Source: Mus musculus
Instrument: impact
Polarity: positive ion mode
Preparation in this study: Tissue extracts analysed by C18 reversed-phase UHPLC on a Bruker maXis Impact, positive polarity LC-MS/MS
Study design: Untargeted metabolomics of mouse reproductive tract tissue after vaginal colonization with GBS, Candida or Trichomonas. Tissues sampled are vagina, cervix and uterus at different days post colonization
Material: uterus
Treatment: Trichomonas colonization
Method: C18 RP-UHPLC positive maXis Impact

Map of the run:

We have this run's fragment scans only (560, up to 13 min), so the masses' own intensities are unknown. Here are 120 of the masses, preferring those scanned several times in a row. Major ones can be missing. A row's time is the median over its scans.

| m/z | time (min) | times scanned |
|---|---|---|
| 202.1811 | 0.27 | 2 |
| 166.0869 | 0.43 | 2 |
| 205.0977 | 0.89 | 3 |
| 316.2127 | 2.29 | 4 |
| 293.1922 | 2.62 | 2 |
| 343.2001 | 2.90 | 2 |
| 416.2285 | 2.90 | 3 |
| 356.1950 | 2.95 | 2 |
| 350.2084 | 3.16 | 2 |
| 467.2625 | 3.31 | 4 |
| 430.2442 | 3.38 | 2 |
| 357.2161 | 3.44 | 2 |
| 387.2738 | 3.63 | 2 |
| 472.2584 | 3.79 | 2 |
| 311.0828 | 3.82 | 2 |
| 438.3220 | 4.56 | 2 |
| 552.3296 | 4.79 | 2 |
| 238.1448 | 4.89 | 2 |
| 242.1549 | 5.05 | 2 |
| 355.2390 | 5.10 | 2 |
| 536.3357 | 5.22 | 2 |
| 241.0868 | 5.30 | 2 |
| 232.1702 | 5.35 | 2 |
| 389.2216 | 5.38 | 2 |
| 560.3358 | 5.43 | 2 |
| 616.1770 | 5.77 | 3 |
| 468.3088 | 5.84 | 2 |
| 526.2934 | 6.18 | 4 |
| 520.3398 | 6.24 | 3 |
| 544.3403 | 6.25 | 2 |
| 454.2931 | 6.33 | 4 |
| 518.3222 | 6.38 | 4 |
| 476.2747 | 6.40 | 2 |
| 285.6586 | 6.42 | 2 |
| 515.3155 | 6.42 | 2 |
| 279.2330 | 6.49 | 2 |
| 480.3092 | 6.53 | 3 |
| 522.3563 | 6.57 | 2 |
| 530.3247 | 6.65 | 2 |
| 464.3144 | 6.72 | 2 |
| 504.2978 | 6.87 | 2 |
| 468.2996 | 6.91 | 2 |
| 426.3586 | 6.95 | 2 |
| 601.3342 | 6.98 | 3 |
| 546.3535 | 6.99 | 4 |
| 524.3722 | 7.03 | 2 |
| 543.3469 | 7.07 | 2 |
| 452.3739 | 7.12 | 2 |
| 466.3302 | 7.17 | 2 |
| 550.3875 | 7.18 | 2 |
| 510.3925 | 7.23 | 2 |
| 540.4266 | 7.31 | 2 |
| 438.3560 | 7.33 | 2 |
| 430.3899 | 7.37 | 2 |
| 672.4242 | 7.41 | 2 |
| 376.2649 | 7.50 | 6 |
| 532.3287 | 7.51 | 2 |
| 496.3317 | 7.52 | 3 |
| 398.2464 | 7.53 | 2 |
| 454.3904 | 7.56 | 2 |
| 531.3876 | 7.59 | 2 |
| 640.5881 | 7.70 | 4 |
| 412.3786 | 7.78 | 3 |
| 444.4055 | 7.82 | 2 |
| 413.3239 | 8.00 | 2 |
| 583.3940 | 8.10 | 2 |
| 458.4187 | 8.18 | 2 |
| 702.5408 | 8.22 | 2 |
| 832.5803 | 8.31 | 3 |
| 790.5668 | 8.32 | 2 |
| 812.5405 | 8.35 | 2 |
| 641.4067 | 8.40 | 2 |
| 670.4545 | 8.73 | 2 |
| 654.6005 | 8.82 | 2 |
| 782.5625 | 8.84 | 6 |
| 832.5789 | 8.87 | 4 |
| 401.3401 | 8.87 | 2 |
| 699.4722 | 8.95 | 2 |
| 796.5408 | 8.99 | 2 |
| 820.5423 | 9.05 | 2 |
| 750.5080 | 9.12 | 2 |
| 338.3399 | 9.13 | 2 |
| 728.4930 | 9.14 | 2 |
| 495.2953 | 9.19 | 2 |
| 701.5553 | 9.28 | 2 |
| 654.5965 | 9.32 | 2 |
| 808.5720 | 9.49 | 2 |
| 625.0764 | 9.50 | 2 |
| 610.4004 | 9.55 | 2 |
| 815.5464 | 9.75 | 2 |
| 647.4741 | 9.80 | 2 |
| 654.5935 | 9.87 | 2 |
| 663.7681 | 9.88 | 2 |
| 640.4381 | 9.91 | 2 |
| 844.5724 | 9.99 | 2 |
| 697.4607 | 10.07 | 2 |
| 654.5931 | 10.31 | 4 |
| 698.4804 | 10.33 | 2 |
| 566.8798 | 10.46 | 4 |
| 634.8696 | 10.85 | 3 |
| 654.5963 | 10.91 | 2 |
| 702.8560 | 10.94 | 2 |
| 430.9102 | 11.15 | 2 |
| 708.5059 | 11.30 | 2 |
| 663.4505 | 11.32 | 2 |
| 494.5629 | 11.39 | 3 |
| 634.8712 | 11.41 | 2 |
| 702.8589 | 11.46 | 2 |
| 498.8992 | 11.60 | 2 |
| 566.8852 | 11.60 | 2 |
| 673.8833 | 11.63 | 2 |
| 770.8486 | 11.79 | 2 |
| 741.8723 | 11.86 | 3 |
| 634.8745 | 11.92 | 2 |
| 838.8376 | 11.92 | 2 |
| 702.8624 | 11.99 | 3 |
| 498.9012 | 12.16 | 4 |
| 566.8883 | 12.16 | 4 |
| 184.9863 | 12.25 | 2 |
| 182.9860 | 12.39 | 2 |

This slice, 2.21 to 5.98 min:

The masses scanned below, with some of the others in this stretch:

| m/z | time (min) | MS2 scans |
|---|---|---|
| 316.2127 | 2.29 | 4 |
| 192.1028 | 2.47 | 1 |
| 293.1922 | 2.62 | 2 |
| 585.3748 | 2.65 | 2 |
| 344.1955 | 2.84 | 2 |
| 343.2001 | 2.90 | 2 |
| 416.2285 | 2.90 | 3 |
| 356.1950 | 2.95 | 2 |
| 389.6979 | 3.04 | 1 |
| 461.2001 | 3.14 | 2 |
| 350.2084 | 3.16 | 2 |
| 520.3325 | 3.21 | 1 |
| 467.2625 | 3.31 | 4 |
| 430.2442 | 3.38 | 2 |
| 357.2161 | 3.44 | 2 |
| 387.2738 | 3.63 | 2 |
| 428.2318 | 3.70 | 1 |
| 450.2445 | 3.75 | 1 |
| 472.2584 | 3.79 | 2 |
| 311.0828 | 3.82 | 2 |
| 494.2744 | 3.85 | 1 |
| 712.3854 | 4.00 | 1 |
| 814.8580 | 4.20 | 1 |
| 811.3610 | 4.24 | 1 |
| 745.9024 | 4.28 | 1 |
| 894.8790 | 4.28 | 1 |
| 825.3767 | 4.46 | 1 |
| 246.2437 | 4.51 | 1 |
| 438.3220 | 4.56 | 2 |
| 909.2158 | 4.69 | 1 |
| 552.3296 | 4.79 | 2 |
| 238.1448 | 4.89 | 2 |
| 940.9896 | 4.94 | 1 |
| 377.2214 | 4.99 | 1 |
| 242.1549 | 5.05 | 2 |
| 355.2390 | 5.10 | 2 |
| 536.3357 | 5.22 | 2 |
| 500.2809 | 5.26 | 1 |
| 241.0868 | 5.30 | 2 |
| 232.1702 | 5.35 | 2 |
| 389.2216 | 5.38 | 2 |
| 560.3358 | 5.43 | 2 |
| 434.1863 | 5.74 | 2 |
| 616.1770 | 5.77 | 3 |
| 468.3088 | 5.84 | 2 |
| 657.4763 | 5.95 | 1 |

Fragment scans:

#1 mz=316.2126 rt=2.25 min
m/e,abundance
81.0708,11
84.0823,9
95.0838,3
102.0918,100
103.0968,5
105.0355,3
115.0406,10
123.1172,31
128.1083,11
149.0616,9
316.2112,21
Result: Ion C16H30NO5+, likely [M+H]+ of C16H29NO5; structure open. Confidence 0.90.
Possible structures for C16H29NO5 [M+H]+ (probability):
  0.11 COC(=O)CCC(=O)OCCN1C(C)(C)CC(O)CC1(C)C
  0.03 CC1(C)CC(OC(=O)CCCC(=O)O)CC(C)(C)N1CCO (in silico)
  0.03 COC(=O)CCC(=O)OC1CC(C)(C)N(CCO)C(C)(C)C1 (in silico)
  0.83 something else
Peaks:
  m/z 81.0708 C6H9+
  m/z 84.0823 C5H10N+
  m/z 102.0918 C5H12NO+
  m/z 115.0406 C5H7O3+
  m/z 123.1172 C9H15+
  m/z 128.1083 C7H14NO+
  m/z 149.0616 C9H9O2+
  m/z 316.2112 C16H30NO5+ precursor

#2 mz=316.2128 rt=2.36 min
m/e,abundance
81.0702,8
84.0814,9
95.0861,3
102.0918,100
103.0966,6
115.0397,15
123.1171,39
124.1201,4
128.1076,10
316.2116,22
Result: Ion C16H30NO5+, likely [M+H]+ of C16H29NO5; structure open. Confidence 0.91. Class: Fatty Acyls.
Possible structures for C16H29NO5 [M+H]+ (probability):
  0.11 COC(=O)CCC(=O)OCCN1C(C)(C)CC(O)CC1(C)C
  0.03 CC1(C)CC(OC(=O)CCCC(=O)O)CC(C)(C)N1CCO (in silico)
  0.03 COC(=O)CCC(=O)OC1CC(C)(C)N(CCO)C(C)(C)C1 (in silico)
  0.83 something else
Peaks:
  m/z 81.0702 C6H9+
  m/z 84.0814 C5H10N+
  m/z 102.0918 C5H12NO+
  m/z 115.0397 C5H7O3+
  m/z 123.1171 C9H15+
  m/z 128.1076 C7H14NO+
  m/z 316.2116 C16H30NO5+ precursor

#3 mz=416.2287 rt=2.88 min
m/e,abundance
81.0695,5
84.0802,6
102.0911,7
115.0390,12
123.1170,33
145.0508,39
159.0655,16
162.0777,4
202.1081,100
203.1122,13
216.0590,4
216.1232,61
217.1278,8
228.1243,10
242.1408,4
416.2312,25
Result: Ion C20H34NO8+, likely [M+H]+ of C20H33NO8; structure open. Confidence 0.94.
Peaks:
  m/z 81.0695 C6H9+
  m/z 84.0802 C5H10N+
  m/z 102.0911 C5H12NO+
  m/z 115.0390 C5H7O3+
  m/z 123.1170 C9H15+
  m/z 145.0508 C6H9O4+
  m/z 159.0655 C7H11O4+
  m/z 162.0777 C6H12NO4+
  m/z 202.1081 C9H16NO4+
  m/z 216.1232 C10H18NO4+
  m/z 228.1243 C11H18NO4+
  m/z 416.2312 C20H34NO8+ precursor

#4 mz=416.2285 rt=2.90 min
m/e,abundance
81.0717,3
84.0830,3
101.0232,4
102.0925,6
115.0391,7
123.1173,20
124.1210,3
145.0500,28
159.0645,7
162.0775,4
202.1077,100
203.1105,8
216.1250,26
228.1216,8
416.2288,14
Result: Ion C20H34NO8+, likely [M+H]+ of C20H33NO8; structure open. Confidence 0.94.
Possible structures for C20H33NO8 [M+H]+ (probability):
  0.21 COC(=O)CCC(=O)OC1CC(C)(C)N(CCOC(=O)CCC(=O)O)C(C)(C)C1 (in silico)
  0.79 something else
Peaks:
  m/z 102.0925 C5H12NO+
  m/z 115.0391 C5H7O3+
  m/z 123.1173 C9H15+
  m/z 145.0500 C6H9O4+
  m/z 162.0775 C6H12NO4+
  m/z 202.1077 C9H16NO4+
  m/z 216.1250 C10H18NO4+
  m/z 416.2288 C20H34NO8+ precursor

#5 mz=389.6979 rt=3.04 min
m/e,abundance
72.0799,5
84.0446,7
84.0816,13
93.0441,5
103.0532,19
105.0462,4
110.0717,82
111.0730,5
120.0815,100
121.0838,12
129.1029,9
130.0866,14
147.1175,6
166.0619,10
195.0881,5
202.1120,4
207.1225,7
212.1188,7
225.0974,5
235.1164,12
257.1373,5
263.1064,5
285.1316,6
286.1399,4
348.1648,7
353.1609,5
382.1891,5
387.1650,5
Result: By mass alone: 147.1175 C11H15+, 120.0815 C8H10N+, 84.0816 C5H10N+, 84.0446 C4H6NO+. Commonly read as 120.0815 (phenylalanine immonium), though other structures fit. Formula: undetermined. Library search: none.

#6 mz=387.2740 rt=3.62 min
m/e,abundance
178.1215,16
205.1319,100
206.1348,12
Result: The ion is C20H36N4NaO2+. Confidence 0.98.
Peaks:
  m/z 178.1215 C9H17NNaO+
  m/z 205.1319 C10H18N2NaO+

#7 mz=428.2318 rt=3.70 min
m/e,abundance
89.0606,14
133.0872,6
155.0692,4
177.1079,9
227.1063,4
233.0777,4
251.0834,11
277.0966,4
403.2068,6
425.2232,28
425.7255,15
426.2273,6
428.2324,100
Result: By mass alone: 133.0872 C6H13O3+, 89.0606 C4H9O2+. Commonly read as 133.0872 (polyethylene glycol unit), 89.0606 (polyethylene glycol unit), though other structures fit. Formula: undetermined. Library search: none.

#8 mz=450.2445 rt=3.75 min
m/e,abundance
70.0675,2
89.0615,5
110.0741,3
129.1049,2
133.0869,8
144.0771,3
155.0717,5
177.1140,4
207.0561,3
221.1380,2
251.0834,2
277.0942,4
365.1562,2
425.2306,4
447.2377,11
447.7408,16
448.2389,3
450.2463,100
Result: By mass alone: 155.0717 C8H11O3+, 144.0771 C5H10N3O2+. Formula: undetermined. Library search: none.

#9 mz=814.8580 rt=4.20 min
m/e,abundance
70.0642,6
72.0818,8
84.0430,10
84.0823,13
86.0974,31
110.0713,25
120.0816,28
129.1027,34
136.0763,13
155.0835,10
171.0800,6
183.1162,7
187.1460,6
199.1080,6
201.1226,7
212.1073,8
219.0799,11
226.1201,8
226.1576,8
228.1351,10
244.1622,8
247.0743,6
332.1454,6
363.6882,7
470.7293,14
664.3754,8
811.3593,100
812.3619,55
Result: By mass alone: 120.0816 C8H10N+, 110.0713 C5H8N3+, 86.0974 C5H12N+, 84.0823 C5H10N+, 72.0818 C4H10N+. Commonly read as 120.0816 (phenylalanine immonium), 110.0713 (histidine immonium), 86.0974 (leucine or isoleucine immonium), though other structures fit. Formula: undetermined. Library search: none.

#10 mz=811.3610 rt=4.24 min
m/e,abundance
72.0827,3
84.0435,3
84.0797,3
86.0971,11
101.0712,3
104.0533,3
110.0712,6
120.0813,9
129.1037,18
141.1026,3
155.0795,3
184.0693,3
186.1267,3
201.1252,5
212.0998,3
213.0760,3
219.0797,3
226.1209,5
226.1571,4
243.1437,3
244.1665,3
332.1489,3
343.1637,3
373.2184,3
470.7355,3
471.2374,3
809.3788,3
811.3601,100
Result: By mass alone: 129.1037 C6H13N2O+, 120.0813 C8H10N+, 110.0712 C5H8N3+, 101.0712 C4H9N2O+, 86.0971 C5H12N+. Commonly read as 120.0813 (phenylalanine immonium), 110.0712 (histidine immonium), 86.0971 (leucine or isoleucine immonium), though other structures fit. Formula: undetermined. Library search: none.

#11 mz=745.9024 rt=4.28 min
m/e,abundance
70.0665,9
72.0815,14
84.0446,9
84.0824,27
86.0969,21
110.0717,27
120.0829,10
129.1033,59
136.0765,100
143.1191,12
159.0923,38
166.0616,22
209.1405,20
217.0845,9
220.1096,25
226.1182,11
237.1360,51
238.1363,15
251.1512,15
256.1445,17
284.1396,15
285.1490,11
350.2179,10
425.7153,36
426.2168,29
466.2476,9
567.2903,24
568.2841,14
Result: By mass alone: 159.0923 C10H11N2+, 143.1191 C7H15N2O+, 86.0969 C5H12N+, 84.0446 C4H6NO+, 72.0815 C4H10N+, 70.0665 C4H8N+. Commonly read as 159.0923 (tryptophan immonium), 86.0969 (leucine or isoleucine immonium), though other structures fit. Formula: undetermined. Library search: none.

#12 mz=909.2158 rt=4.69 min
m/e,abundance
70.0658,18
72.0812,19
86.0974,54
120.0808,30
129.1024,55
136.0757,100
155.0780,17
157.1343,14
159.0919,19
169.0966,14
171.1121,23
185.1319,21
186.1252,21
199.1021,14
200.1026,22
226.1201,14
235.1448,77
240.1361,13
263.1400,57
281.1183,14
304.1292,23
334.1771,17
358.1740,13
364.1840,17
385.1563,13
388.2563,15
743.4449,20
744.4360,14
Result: By mass alone: 159.0919 C10H11N2+, 120.0808 C8H10N+, 86.0974 C5H12N+, 72.0812 C4H10N+, 70.0658 C4H8N+. Commonly read as 159.0919 (tryptophan immonium), 120.0808 (phenylalanine immonium), 86.0974 (leucine or isoleucine immonium), though other structures fit. Formula: undetermined. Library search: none.

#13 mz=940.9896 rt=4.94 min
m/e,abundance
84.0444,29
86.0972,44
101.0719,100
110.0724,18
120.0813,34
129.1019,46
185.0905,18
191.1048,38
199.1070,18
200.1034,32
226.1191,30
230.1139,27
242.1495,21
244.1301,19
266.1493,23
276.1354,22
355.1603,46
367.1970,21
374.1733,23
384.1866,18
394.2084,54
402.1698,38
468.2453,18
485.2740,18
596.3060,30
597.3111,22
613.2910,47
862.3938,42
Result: By mass alone: 120.0813 C8H10N+, 101.0719 C4H9N2O+, 86.0972 C5H12N+, 84.0444 C4H6NO+. Commonly read as 120.0813 (phenylalanine immonium), 86.0972 (leucine or isoleucine immonium), 84.0444 (glutamate or glutamine fragment), though other structures fit. Formula: undetermined. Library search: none.

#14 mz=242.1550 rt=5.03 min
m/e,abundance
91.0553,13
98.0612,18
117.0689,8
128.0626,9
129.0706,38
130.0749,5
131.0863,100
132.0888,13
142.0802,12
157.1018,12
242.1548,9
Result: The ion is C16H20NO+. Confidence 1.00.
Peaks:
  m/z 91.0553 C7H7+
  m/z 98.0612 C5H8NO+
  m/z 129.0706 C10H9+
  m/z 131.0863 C10H11+
  m/z 157.1018 C12H13+ (loss of C4H7NO)
  m/z 242.1548 C16H20NO+ precursor

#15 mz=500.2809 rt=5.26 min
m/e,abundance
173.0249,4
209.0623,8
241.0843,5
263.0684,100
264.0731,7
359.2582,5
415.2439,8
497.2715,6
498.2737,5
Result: Tentative formulas, best first: C25H43NO7P+ 0.08. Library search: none.

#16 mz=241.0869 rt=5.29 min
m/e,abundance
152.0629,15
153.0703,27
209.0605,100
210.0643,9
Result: Putatively Methyl 2-benzoylbenzoate (C15H12O3, [M+H]+): COC(=O)c1ccccc1C(=O)c1ccccc1.
Peaks:
  m/z 152.0629 C12H8+•
  m/z 153.0703 C12H9+ (loss of C3H4O3)
  m/z 209.0605 C14H9O2+ (loss of CH4O)

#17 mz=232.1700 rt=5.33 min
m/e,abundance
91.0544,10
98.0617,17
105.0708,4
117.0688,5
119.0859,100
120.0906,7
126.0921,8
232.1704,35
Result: The ion is C15H22NO+. Confidence 1.00.
Peaks:
  m/z 91.0544 C7H7+
  m/z 105.0708 C8H9+
  m/z 119.0859 C9H11+
  m/z 126.0921 C7H12NO+
  m/z 232.1704 C15H22NO+ precursor

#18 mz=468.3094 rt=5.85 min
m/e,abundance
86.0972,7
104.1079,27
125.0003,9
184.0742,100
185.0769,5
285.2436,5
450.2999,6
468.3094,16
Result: lysophosphatidylcholine; LPC 14:0; C22H46NO7P; [M+H]+.
Peaks:
  m/z 86.0972 C5H12N+
  m/z 104.1079 C5H14NO+
  m/z 125.0003 C2H6O4P+
  m/z 184.0742 C5H15NO4P+
  m/z 285.2436 C17H33O3+
  m/z 450.2999 C22H45NO6P+ (loss of H2O)
  m/z 468.3094 C22H47NO7P+ precursor

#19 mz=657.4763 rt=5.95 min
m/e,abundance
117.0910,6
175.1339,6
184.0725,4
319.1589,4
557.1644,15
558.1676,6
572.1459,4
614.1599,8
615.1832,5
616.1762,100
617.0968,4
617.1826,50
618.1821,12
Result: Ion formula probably C33H69O12+. A better scan would help confirm this. Some main peaks are unassigned, so the spectrum may be mixed.

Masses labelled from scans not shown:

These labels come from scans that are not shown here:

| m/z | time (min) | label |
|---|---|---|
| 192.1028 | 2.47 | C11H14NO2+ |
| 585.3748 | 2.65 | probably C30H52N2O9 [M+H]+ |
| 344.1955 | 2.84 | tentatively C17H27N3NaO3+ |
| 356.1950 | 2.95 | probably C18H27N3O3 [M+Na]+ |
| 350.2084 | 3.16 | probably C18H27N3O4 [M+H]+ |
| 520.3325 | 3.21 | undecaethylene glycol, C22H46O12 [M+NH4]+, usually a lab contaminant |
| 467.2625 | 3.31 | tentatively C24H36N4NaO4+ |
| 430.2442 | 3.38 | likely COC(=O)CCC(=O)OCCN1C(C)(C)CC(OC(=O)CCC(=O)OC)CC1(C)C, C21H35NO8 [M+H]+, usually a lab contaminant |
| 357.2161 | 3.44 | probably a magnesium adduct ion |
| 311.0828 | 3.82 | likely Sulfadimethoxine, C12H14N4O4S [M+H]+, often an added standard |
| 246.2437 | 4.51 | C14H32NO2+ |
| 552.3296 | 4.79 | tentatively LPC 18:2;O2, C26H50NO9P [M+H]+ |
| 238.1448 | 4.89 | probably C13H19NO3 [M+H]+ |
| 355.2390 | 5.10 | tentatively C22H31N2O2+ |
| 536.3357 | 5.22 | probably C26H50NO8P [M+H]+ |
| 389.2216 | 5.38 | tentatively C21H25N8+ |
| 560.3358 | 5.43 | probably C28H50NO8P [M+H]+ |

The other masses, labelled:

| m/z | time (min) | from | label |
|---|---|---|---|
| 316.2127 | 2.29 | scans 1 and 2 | probably C16H29NO5 [M+H]+ |
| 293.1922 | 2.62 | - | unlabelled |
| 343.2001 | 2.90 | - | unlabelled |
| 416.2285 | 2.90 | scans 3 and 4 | probably C20H33NO8 [M+H]+ |
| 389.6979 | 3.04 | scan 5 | unlabelled |
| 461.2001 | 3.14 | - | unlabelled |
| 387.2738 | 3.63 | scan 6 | C20H36N4NaO2+ |
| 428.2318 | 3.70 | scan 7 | unlabelled |
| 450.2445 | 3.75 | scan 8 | unlabelled |
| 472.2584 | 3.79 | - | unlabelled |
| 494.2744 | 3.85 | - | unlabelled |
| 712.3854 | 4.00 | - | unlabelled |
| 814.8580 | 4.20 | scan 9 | unlabelled |
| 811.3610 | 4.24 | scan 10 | unlabelled |
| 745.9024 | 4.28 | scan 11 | unlabelled |
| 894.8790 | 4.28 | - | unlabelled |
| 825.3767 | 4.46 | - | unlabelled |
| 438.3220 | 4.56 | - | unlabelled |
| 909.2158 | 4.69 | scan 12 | unlabelled |
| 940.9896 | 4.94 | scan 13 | unlabelled |
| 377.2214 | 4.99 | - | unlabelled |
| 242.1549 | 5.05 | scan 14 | C16H20NO+ |
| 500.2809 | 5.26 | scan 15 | unlabelled |
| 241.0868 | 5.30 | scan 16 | putatively Methyl 2-benzoylbenzoate, C15H12O3 [M+H]+, usually a lab contaminant |
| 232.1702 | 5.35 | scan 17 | C15H22NO+ |
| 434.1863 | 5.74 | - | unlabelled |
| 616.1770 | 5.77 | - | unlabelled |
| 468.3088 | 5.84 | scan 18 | LPC 14:0, C22H46NO7P [M+H]+ |
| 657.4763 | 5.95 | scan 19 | tentatively C33H69O12+ (the spectrum may be mixed) |